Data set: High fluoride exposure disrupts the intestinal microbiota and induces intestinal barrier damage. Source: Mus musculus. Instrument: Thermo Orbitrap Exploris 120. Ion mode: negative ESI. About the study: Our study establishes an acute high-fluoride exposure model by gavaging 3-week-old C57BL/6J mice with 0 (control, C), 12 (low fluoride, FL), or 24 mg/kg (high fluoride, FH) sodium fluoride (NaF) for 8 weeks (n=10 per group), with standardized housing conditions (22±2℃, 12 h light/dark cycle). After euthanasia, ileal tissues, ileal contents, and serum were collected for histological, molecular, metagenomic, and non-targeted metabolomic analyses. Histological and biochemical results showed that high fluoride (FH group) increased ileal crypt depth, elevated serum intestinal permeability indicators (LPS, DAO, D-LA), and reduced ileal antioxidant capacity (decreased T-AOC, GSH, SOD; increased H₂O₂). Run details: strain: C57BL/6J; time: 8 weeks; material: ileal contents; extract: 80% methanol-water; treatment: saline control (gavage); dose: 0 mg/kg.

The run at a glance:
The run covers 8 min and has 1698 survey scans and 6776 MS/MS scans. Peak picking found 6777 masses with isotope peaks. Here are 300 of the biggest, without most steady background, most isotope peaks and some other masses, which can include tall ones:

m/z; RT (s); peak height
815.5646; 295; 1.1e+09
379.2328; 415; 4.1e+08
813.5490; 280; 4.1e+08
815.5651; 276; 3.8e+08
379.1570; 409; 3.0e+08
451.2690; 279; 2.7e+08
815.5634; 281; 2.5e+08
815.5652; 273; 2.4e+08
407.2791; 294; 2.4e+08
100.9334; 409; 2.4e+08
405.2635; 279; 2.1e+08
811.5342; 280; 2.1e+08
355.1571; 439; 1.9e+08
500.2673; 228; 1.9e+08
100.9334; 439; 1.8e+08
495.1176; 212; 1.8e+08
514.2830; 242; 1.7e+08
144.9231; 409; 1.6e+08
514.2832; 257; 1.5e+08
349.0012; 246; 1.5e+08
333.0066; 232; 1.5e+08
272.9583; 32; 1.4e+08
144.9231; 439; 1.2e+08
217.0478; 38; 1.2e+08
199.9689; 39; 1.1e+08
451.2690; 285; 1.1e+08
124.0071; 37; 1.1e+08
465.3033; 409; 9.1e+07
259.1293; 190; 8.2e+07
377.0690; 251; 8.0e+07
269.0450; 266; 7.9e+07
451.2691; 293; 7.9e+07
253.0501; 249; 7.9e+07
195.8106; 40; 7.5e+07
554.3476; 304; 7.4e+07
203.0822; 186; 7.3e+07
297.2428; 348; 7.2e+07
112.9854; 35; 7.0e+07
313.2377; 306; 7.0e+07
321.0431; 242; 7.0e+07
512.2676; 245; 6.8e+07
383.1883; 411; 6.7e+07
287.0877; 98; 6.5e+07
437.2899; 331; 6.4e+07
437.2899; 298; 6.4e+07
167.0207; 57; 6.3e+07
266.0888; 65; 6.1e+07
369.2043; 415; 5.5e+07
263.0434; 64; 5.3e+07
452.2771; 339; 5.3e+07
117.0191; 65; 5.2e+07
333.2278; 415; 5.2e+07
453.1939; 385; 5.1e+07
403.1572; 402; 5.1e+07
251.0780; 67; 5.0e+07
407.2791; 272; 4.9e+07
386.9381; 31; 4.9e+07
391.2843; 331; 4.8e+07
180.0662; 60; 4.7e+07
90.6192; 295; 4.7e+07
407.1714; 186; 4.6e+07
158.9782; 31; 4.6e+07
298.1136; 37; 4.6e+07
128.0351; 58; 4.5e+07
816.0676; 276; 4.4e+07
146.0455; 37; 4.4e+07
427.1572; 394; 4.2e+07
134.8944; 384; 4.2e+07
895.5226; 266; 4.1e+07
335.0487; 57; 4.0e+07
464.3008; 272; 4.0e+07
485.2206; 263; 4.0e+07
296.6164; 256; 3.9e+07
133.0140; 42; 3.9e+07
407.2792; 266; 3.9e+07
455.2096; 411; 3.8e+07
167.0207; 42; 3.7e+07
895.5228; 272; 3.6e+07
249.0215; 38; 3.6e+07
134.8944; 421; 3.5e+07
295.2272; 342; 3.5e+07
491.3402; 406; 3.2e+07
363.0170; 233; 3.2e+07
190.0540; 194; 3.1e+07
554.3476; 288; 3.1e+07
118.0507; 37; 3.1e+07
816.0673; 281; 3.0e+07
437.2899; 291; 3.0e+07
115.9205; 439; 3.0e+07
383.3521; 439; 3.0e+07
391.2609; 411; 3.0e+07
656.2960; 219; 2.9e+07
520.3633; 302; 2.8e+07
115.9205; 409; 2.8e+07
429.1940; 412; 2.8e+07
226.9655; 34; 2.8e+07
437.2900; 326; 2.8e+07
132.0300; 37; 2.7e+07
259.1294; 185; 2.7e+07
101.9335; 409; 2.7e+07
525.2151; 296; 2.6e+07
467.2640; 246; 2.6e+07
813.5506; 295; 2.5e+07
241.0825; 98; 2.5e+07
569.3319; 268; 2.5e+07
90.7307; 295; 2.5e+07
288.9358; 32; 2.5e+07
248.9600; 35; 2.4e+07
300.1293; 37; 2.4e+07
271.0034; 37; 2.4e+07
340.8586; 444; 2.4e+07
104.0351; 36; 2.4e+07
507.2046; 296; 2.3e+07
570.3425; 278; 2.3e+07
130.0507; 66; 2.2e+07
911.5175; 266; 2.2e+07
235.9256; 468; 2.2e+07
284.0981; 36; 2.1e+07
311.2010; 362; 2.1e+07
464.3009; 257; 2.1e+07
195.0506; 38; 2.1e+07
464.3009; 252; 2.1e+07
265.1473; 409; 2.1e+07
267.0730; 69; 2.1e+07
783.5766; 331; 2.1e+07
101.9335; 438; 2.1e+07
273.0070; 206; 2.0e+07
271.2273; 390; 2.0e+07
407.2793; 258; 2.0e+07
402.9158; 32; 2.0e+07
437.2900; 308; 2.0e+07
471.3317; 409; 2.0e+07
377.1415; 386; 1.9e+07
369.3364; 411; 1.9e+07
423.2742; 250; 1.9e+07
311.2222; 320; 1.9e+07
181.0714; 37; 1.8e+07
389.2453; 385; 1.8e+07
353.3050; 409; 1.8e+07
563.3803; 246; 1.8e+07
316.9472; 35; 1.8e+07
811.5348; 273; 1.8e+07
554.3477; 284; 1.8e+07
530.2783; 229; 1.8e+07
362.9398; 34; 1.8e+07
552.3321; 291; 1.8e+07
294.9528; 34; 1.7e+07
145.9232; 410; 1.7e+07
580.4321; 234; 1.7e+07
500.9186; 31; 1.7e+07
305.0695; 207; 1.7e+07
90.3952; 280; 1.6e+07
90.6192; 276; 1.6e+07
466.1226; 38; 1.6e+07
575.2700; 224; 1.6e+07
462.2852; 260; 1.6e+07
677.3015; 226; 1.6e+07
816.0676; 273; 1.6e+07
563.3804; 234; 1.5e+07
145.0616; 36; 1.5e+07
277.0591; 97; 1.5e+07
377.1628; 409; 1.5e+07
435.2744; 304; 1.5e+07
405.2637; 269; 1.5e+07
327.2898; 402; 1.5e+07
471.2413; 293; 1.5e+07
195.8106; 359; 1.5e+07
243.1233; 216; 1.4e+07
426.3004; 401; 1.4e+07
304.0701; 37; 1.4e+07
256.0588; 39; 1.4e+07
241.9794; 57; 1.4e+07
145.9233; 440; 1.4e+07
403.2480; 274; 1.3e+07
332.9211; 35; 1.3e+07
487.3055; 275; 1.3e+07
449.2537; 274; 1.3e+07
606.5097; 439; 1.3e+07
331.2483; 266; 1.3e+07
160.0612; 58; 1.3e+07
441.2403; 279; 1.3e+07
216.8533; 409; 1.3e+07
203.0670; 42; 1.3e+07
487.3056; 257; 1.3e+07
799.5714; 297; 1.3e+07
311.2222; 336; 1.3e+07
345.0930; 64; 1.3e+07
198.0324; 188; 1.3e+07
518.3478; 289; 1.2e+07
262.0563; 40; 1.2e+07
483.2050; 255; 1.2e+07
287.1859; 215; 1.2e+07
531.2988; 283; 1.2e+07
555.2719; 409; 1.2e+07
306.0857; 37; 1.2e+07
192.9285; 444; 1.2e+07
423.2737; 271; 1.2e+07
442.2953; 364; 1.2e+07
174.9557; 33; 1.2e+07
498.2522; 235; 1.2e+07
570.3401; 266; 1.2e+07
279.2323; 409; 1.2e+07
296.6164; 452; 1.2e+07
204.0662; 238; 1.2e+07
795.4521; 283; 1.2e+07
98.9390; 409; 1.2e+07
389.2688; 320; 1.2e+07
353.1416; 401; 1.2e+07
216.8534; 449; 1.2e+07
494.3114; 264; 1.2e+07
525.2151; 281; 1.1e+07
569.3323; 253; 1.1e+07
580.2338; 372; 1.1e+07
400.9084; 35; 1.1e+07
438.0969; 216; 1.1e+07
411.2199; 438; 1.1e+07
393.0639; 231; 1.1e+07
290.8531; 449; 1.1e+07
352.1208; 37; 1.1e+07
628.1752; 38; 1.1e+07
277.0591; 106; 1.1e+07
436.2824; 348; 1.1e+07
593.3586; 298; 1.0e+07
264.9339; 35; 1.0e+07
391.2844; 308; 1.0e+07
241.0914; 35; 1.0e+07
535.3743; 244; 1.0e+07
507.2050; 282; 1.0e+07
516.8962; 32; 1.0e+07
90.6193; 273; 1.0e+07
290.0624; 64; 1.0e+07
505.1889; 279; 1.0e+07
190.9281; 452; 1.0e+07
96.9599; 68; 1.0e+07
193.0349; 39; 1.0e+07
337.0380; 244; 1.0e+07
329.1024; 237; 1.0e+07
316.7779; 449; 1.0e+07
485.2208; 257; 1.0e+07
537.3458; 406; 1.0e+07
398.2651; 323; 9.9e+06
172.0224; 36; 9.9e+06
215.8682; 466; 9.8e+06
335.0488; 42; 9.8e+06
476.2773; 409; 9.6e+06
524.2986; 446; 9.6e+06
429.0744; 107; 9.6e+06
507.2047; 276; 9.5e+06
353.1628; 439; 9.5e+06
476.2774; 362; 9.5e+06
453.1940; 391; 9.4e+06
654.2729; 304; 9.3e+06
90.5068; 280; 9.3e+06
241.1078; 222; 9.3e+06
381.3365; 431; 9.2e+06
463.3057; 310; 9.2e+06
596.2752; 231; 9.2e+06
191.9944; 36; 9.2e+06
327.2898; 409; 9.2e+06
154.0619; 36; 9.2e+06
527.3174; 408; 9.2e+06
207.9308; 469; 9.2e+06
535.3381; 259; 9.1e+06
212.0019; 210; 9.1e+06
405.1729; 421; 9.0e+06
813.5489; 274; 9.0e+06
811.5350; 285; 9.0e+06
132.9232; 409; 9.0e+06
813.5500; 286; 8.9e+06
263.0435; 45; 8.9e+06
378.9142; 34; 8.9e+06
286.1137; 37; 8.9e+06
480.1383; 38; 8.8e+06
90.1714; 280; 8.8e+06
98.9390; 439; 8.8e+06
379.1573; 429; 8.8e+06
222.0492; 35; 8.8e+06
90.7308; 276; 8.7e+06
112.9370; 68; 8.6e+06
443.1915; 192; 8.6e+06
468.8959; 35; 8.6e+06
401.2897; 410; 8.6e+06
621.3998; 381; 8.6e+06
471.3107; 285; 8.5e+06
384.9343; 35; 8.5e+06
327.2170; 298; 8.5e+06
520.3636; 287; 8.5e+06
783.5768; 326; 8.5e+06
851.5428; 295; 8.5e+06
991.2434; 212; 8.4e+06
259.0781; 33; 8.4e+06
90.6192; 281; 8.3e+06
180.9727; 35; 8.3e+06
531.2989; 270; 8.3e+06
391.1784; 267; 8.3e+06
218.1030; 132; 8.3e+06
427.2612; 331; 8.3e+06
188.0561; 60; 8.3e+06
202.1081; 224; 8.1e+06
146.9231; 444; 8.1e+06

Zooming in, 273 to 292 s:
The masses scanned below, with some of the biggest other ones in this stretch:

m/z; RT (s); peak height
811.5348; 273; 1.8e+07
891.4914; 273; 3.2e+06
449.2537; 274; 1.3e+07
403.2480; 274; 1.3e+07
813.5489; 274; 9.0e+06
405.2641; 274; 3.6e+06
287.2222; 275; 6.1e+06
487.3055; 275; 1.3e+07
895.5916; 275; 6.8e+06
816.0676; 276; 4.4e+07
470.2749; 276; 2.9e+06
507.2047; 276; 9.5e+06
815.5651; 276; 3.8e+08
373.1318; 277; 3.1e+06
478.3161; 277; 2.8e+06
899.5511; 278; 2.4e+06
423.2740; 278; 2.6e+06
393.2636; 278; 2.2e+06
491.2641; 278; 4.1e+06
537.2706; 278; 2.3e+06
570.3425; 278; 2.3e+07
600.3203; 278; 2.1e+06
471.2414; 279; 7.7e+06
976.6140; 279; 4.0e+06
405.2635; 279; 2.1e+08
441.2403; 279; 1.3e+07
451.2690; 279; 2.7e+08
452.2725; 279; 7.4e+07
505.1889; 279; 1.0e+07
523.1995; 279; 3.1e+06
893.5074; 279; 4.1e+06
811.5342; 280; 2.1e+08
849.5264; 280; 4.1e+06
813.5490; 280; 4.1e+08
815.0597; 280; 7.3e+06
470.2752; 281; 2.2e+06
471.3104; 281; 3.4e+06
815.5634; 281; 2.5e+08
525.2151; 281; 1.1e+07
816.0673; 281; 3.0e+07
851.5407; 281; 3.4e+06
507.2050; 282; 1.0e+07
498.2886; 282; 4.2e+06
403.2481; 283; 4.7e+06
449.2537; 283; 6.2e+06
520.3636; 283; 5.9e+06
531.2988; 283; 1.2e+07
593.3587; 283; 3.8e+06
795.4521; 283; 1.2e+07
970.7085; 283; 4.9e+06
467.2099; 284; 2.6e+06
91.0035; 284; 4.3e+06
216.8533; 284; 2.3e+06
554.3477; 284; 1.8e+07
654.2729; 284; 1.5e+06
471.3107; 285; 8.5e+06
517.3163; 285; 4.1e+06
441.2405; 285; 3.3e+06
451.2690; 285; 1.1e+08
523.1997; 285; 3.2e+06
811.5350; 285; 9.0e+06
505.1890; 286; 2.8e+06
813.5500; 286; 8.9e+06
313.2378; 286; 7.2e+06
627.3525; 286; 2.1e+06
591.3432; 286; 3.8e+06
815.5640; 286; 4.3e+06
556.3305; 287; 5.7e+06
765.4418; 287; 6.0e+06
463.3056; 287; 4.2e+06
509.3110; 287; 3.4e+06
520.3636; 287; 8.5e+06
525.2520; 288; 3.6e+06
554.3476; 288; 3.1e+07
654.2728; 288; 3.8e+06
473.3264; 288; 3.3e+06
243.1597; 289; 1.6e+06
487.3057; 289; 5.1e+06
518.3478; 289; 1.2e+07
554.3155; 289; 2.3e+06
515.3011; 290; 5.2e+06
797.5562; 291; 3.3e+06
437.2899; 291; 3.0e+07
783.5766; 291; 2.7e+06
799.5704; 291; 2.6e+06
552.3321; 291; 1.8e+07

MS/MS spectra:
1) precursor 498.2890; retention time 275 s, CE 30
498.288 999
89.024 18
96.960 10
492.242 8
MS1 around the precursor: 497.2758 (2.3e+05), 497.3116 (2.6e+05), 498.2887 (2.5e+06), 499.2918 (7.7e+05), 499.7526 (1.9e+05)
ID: Best ion formula, uncertain: C26H44NO6S-. A better scan would help confirm this.
Peak assignments:
  89.024 C3H5O3-
  96.960 HO4S-
  498.288 precursor

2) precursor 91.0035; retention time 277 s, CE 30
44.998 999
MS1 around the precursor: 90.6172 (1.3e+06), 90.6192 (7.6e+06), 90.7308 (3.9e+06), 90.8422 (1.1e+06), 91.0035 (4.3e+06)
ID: Best ion formula, uncertain: C2H3O4-. A better scan would help confirm this. The spectrum may be mixed.
Peak assignments:
  44.998 CHO2- (CH2O2 lost)

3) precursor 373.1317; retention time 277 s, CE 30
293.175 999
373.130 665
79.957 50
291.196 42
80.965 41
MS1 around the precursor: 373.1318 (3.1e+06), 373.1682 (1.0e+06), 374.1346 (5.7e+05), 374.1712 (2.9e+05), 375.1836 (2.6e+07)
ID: Formula candidates: C17H25O7S- 0.77. Top candidate: [M-H]- of C17H26O7S. If C17H25O7S-: assigned ions: 293.175 C17H25O4-, 80.965 HO3S-. Precursor loses SO3 to 293.175.

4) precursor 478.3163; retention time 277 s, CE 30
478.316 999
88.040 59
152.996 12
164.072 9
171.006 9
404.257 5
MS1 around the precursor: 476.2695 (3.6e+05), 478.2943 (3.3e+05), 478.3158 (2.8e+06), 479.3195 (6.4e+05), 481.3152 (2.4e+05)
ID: Ion C27H44NO6-, likely [M-H]- of C27H45NO6; structure open. Class: Steroids and steroid derivatives.
Peak assignments:
  88.040 C3H6NO2-
  164.072 C9H10NO2-
  478.316 precursor
Candidates for C27H45NO6 [M-H]-, with the chance of each:
  Cholylsarcosine, CC(CCC(=O)N(C)CC(=O)O)C1CCC2C3C(O)CC4CC(O)CCC4(C)C3CC(O)C12C 0.10
  Ala-CA, CC(NC(=O)CCC(C)C1CCC2C3C(O)CC4CC(O)CCC4(C)C3CC(O)C12C)C(=O)O 0.09
  other 0.81

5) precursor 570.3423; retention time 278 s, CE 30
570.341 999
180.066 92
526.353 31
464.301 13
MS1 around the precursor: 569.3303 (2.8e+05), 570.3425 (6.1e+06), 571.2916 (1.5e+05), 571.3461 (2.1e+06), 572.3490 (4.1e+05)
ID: [M-H]- of C33H49NO7; probably Tyr-CA, CC(CCC(=O)NC(Cc1ccc(O)cc1)C(=O)O)C1CCC2C3C(O)CC4CC(O)CCC4(C)C3CC(O)C12C or a near isomer. Class: Steroids and steroid derivatives.
Peak assignments:
  180.066 C9H10NO3-
  464.301 C26H42NO6-
  526.353 C32H48NO5- (CO2 lost)
  570.341 precursor
Candidates for C33H49NO7 [M-H]-, with the chance of each:
  Tyr-CA, CC(CCC(=O)NC(Cc1ccc(O)cc1)C(=O)O)C1CCC2C3C(O)CC4CC(O)CCC4(C)C3CC(O)C12C 0.10
  Tyr-aMCA, CC(CCC(=O)NC(Cc1ccc(O)cc1)C(=O)O)C1CCC2C3C(O)C(O)C4CC(O)CCC4(C)C3CCC12C (in silico) 0.05
  CC(CCC(=O)NC(Cc1ccc(O)cc1)C(=O)O)C1C(O)CC2C3C(O)CC4CC(O)CCC4(C)C3CCC21C (in silico) 0.03
  other 0.82

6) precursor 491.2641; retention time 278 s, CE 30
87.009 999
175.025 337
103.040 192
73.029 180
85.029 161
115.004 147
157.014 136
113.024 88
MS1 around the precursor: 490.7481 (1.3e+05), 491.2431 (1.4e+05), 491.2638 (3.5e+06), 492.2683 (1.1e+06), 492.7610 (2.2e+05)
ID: Ion C27H39O8-; neutral C27H40O8, RDBE 8; structure open.
Peak assignments:
  73.029 C3H5O2-
  85.029 C4H5O2-
  87.009 C3H3O3-
  103.040 C4H7O3-
  113.024 C5H5O3-
  115.004 C4H3O4-
  157.014 C6H5O5-
  175.025 C6H7O6-

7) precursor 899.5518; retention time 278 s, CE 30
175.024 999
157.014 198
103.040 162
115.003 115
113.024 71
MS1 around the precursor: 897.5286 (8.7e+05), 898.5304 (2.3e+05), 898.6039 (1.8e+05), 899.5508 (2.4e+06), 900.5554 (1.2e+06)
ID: No confident match or formula.

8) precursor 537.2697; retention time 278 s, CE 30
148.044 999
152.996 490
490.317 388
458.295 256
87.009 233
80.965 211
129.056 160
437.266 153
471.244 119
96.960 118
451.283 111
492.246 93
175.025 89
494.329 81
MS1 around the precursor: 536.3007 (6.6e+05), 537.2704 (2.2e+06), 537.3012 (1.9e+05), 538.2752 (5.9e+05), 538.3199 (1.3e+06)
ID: No confident match or formula.

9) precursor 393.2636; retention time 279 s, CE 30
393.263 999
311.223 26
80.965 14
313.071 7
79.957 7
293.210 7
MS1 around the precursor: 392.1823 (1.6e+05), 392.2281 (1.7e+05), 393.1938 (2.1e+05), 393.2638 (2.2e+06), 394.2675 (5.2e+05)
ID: Best ion formula, uncertain: C23H37O5-. A better scan would help confirm this.

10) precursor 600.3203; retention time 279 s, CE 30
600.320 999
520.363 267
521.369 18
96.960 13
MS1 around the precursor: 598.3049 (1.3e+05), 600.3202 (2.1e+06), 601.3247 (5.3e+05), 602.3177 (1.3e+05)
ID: Best ion formula, uncertain: C30H50NO9S-.
Peak assignments:
  96.960 HO4S-
  520.363 C30H50NO6- (SO3 lost)
  600.320 precursor

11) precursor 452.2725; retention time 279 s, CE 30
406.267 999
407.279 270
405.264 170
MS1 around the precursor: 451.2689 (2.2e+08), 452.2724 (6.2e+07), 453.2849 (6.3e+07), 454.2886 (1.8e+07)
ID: Ion formula C25H39O7-; adduct and structure open. What was isolated is the M+1 isotope of that ion.

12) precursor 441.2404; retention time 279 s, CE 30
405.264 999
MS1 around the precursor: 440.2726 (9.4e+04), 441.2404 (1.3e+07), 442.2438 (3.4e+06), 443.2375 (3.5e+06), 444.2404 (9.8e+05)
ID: Ion C24H38ClO5-, likely [M+Cl]- of C24H38O5; structure open.
Peak assignments:
  405.264 C24H37O5- (HCl lost)
Candidates for C24H38O5 [M+Cl]-, with the chance of each:
  3-Dehydrocholic acid, CC(CCC(=O)O)C1CCC2C3C(O)CC4CC(=O)CCC4(C)C3CC(O)C12C 0.20
  other 0.80

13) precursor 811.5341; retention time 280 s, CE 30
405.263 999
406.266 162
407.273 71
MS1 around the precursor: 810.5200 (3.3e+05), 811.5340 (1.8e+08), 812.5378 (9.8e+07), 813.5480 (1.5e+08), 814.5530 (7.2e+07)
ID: Comes out with scan 12, and together they fit one molecule, C24H38O5, as [M+Cl]- there and [2M-H]- here. The ion is then C48H75O10-.

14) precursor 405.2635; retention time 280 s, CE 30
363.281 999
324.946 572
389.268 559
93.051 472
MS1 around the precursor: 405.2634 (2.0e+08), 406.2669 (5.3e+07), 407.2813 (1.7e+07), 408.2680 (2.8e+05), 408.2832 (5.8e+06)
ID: Comes out with scan 12, and together they fit one molecule, C24H38O5, as [M+Cl]- there and [M-H]- here. That would make the ion C24H37O5-.

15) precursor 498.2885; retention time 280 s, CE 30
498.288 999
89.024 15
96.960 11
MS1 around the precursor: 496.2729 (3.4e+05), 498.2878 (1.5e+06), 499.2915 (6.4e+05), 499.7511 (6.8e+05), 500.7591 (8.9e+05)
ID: Best ion formula, uncertain: C26H44NO6S-.
Peak assignments:
  89.024 C3H5O3-
  96.960 HO4S-
  498.288 precursor

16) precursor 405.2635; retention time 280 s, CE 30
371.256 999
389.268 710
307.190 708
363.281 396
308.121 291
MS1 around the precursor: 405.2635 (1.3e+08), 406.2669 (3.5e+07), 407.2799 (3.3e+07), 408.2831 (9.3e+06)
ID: Appears at about the same time as scan 12, and together they fit one molecule, C24H38O5, as [M+Cl]- there and [M-H]- here. That would make the ion C24H37O5-.

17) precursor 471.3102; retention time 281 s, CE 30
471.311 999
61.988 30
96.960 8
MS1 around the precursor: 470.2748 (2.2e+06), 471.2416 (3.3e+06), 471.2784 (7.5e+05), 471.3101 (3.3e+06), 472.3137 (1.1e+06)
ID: Best ion formula, uncertain: C29H43O5-. A better scan would help confirm this. The spectrum may be mixed.

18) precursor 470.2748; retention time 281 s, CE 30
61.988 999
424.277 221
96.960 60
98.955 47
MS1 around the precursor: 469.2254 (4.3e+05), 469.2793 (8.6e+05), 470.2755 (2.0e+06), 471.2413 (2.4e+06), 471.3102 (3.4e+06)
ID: Best ion formula, uncertain: C24H40NO8-. A better scan would help confirm this.

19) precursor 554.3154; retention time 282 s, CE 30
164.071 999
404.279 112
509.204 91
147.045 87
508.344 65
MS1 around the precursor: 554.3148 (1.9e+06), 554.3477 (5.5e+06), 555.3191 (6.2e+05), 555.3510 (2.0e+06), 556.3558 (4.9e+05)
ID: Formula candidates: C29H50NO5P2- 0.15. The spectrum may be mixed.

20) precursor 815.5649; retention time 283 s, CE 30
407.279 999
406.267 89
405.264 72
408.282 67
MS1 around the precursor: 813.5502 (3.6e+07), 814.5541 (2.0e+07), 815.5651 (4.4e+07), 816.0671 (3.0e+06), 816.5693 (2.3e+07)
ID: Best ion formula, uncertain: C48H79O10-.
Peak assignments:
  405.264 C24H37O5-
  407.279 C24H39O5-

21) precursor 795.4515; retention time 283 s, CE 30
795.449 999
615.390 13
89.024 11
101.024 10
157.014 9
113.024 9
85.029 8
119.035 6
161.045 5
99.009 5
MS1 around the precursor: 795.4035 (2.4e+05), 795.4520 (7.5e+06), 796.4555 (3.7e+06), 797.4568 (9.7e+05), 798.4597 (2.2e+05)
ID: Ion C42H67O14-, likely [M-H]- of C42H68O14; structure open. Class: Prenol lipids.
Peak assignments:
  85.029 C4H5O2-
  89.024 C3H5O3-
  99.009 C4H3O3-
  101.024 C4H5O3-
  113.024 C5H5O3-
  119.035 C4H7O4-
  157.014 C6H5O5-
  161.045 C6H9O5-
  615.390 C36H55O8-
  795.449 precursor

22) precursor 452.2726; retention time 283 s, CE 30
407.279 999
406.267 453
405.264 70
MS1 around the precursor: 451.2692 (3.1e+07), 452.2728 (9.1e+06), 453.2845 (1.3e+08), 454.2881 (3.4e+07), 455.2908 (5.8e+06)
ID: Ion formula C25H39O7-; adduct and structure open. Class: Steroids and steroid derivatives. What was isolated is the M+1 isotope of that ion.

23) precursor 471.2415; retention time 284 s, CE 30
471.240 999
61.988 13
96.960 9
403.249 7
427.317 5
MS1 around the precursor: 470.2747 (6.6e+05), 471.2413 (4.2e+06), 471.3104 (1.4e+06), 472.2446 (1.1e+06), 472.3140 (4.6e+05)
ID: Ion formula C24H39O7S-; adduct and structure open. A better scan would help confirm this.

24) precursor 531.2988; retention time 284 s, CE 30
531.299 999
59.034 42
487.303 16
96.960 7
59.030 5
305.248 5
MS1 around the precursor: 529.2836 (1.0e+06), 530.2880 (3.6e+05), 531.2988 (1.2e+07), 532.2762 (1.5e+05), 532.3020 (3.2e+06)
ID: Best ion formula, uncertain: C27H47O8S-.

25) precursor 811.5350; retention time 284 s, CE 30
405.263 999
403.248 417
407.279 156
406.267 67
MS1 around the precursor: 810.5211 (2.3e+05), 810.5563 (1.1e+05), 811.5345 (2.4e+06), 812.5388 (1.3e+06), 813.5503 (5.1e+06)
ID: Appears at about the same time as scan 12, and the two masses fit one molecule, C24H38O5, as [M+Cl]- there and [2M-H]- here. So this ion is probably C48H75O10-.
Peak assignments:
  403.248 C24H35O5-
  405.263 C24H37O5-
  407.279 C24H39O5-

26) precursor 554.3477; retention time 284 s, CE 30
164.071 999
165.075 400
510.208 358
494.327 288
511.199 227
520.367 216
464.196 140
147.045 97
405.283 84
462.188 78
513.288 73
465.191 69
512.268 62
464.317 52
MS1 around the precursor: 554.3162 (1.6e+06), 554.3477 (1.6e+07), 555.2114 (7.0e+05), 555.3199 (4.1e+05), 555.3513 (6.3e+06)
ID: Ion formula C33H48NO6-; adduct and structure open. Some main peaks are unassigned, so the spectrum may be mixed.

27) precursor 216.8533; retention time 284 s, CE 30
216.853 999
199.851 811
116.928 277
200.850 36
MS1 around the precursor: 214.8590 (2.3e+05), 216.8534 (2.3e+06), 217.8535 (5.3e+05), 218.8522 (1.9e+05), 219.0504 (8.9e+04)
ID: Likely inorganic or metal-containing ion.

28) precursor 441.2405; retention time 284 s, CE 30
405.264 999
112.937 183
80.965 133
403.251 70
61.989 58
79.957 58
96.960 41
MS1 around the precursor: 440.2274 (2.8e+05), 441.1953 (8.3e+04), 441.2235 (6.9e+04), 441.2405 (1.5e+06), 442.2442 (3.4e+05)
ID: Ion C24H38ClO5-, likely [M+Cl]- of C24H38O5; structure open. A better scan would help confirm this.
Peak assignments:
  405.264 C24H37O5- (HCl lost)

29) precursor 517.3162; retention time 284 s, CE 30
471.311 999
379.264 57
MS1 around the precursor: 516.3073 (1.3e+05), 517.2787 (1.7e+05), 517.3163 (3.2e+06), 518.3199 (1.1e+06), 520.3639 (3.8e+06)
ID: Best ion formula, uncertain: C30H45O7-.
Peak assignments:
  379.264 C26H35O2-
  471.311 C29H43O5- (CH2O2 lost)

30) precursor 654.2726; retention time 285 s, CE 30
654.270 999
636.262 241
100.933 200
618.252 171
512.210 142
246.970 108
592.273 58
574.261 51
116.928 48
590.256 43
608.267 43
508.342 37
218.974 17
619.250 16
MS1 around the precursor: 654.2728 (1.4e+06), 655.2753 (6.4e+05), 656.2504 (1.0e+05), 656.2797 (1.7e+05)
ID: Precursor loses H2O to 636.262, 2 H2O to 618.252, CH2O2 to 608.267, CH2O2 + H2O to 590.256.

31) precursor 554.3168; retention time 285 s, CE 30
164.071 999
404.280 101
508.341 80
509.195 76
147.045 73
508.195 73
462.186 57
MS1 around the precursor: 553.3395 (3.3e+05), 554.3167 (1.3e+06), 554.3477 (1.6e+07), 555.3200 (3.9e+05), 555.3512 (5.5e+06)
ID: Formula candidates: C25H48NO12- 0.83. If C25H48NO12-: peaks explained: 404.280 C24H38NO4-, 164.071 C9H10NO2-, 147.045 C9H7O2-. The spectrum may be mixed.

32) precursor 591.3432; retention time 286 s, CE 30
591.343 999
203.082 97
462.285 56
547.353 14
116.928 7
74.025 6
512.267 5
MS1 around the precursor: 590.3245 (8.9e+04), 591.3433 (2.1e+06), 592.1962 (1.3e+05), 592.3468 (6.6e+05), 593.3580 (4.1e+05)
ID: Ion C35H47N2O6-, likely [M-H]- of C35H48N2O6; structure open. Class: Steroids and steroid derivatives.
Peak assignments:
  74.025 C2H4NO2-
  203.082 C11H11N2O2-
  462.285 C26H40NO6-
  547.353 C34H47N2O4- (CO2 lost)
  591.343 precursor
Candidates for C35H48N2O6 [M-H]-, with the chance of each:
  CC(CCC(=O)NC(Cc1c[nH]c2ccccc12)C(=O)O)C1CCC2C3C(O)CC4CC(O)CCC4(C)C3CC(=O)C12C (in silico) 0.10
  CC(CCC(=O)NC(Cc1c[nH]c2ccccc12)C(=O)O)C1CCC2C3C(=O)C(O)C4CC(O)CCC4(C)C3CCC12C (in silico) 0.03
  other 0.87

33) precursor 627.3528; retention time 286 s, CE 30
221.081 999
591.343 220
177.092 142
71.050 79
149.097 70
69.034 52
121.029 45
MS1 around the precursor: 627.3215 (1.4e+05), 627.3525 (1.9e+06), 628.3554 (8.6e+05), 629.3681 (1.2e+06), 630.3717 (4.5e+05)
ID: Formula C36H52O9 ([M-H]-), rings plus double bonds: 11. No structure assigned.
Peak assignments:
  69.034 C4H5O-
  71.050 C4H7O-
  121.029 C7H5O2-
  149.097 C10H13O-
  177.092 C11H13O2-
  221.081 C12H13O4-

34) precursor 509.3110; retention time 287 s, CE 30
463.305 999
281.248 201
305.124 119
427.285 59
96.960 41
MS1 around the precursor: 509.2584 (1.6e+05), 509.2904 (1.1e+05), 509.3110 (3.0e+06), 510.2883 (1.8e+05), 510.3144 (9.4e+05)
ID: Ion formula C28H45O8-; adduct and structure open. Class: Steroids and steroid derivatives.
Peak assignments:
  281.248 C18H33O2-
  305.124 C13H21O8-
  427.285 C27H39O4-
  463.305 C27H43O6- (CH2O2 lost)

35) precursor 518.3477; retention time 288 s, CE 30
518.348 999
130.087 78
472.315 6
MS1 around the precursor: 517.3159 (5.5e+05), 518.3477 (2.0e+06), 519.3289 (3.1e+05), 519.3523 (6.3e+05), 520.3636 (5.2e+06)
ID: Ion C30H48NO6-, likely [M-H]- of C30H49NO6; structure open.
Peak assignments:
  130.087 C6H12NO2-
  518.348 precursor

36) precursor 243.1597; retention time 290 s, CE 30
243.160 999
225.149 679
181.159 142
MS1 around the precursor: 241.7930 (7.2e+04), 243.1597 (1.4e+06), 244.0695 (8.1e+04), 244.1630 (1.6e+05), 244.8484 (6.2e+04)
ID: Ion formula C13H23O4-; adduct and structure open.
Peak assignments:
  181.159 C12H21O- (CH2O3 lost)
  225.149 C13H21O3- (H2O lost)
  243.160 precursor

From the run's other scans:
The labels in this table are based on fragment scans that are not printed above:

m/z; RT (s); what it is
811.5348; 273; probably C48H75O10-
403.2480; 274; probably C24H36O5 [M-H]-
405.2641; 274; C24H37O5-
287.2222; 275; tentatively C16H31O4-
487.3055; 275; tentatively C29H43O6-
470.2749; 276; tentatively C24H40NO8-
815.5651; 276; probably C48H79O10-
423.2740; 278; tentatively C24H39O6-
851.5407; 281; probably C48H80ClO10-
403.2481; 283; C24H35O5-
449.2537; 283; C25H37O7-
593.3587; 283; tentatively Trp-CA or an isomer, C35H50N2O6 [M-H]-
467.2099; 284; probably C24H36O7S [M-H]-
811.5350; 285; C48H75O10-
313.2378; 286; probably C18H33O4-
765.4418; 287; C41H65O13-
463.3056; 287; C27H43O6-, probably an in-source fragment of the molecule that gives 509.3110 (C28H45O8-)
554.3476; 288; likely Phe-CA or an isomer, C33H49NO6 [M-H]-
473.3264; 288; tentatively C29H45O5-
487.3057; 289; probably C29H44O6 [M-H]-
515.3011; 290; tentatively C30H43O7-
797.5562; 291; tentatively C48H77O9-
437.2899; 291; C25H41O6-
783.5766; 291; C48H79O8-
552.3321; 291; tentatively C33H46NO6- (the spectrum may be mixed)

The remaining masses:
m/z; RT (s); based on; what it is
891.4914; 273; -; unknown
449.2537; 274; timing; probably [M+HCOO]- of the molecule that gives 403.2480 (C24H36O5)
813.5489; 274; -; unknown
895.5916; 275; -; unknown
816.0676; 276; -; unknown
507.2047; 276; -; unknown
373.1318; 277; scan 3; unknown
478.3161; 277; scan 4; probably C27H45NO6 [M-H]-
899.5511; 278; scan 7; unknown
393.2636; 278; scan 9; tentatively C23H37O5-
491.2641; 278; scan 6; C27H39O8-
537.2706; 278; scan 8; unknown
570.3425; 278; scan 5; likely Tyr-CA or an isomer, C33H49NO7 [M-H]-
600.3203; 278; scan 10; tentatively C30H50NO9S-
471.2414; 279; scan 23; probably C24H39O7S-
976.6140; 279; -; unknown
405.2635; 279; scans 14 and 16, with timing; probably [M-H]- of the molecule that gives 441.2403 (C24H38O5)
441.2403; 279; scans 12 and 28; probably C24H38O5 [M+Cl]-
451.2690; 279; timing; probably [M+HCOO]- of the molecule that gives 441.2403 (C24H38O5)
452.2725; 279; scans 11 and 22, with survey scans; probably an isotope peak of 451.2690
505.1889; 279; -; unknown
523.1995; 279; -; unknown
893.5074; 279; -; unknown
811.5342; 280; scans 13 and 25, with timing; probably [2M-H]- of the molecule that gives 441.2403 (C24H38O5)
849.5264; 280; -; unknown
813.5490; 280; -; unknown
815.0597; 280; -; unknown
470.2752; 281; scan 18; tentatively C24H40NO8-
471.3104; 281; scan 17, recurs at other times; tentatively C29H43O5- (the spectrum may be mixed) (perhaps background, or a peak's tail)
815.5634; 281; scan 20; tentatively C48H79O10-
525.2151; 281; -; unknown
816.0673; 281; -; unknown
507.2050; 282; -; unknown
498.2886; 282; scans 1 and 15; tentatively C26H44NO6S-
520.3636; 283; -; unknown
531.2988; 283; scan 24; tentatively C27H47O8S-
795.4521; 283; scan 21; probably C42H68O14 [M-H]-
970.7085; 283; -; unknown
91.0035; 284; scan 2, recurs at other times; tentatively C2H3O4- (the spectrum may be mixed) (perhaps background, or a peak's tail)
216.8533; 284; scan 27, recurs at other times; probably an inorganic or metal-containing ion (perhaps background, or a peak's tail)
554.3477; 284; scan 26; probably C33H48NO6- (the spectrum may be mixed)
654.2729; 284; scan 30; unknown
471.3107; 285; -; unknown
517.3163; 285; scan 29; tentatively C30H45O7-
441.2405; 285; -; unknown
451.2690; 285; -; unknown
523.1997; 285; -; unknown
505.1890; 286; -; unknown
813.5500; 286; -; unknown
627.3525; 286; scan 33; probably C36H52O9 [M-H]-
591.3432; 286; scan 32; probably C35H48N2O6 [M-H]-
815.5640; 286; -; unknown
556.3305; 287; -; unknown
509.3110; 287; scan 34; C28H45O8-
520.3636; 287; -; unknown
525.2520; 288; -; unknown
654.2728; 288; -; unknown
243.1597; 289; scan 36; C13H23O4-
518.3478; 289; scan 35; probably C30H49NO6 [M-H]-
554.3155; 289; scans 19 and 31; unknown
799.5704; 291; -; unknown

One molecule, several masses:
- At 274 s, 2 masses probably come from one molecule, C24H36O5: 403.2480 [M-H]- and 449.2537 [M+HCOO]-.
- At 279 s, 4 masses probably come from one molecule, C24H38O5: 441.2403 [M+Cl]-, 405.2635 [M-H]-, 451.2690 [M+HCOO]- and 811.5342 [2M-H]-.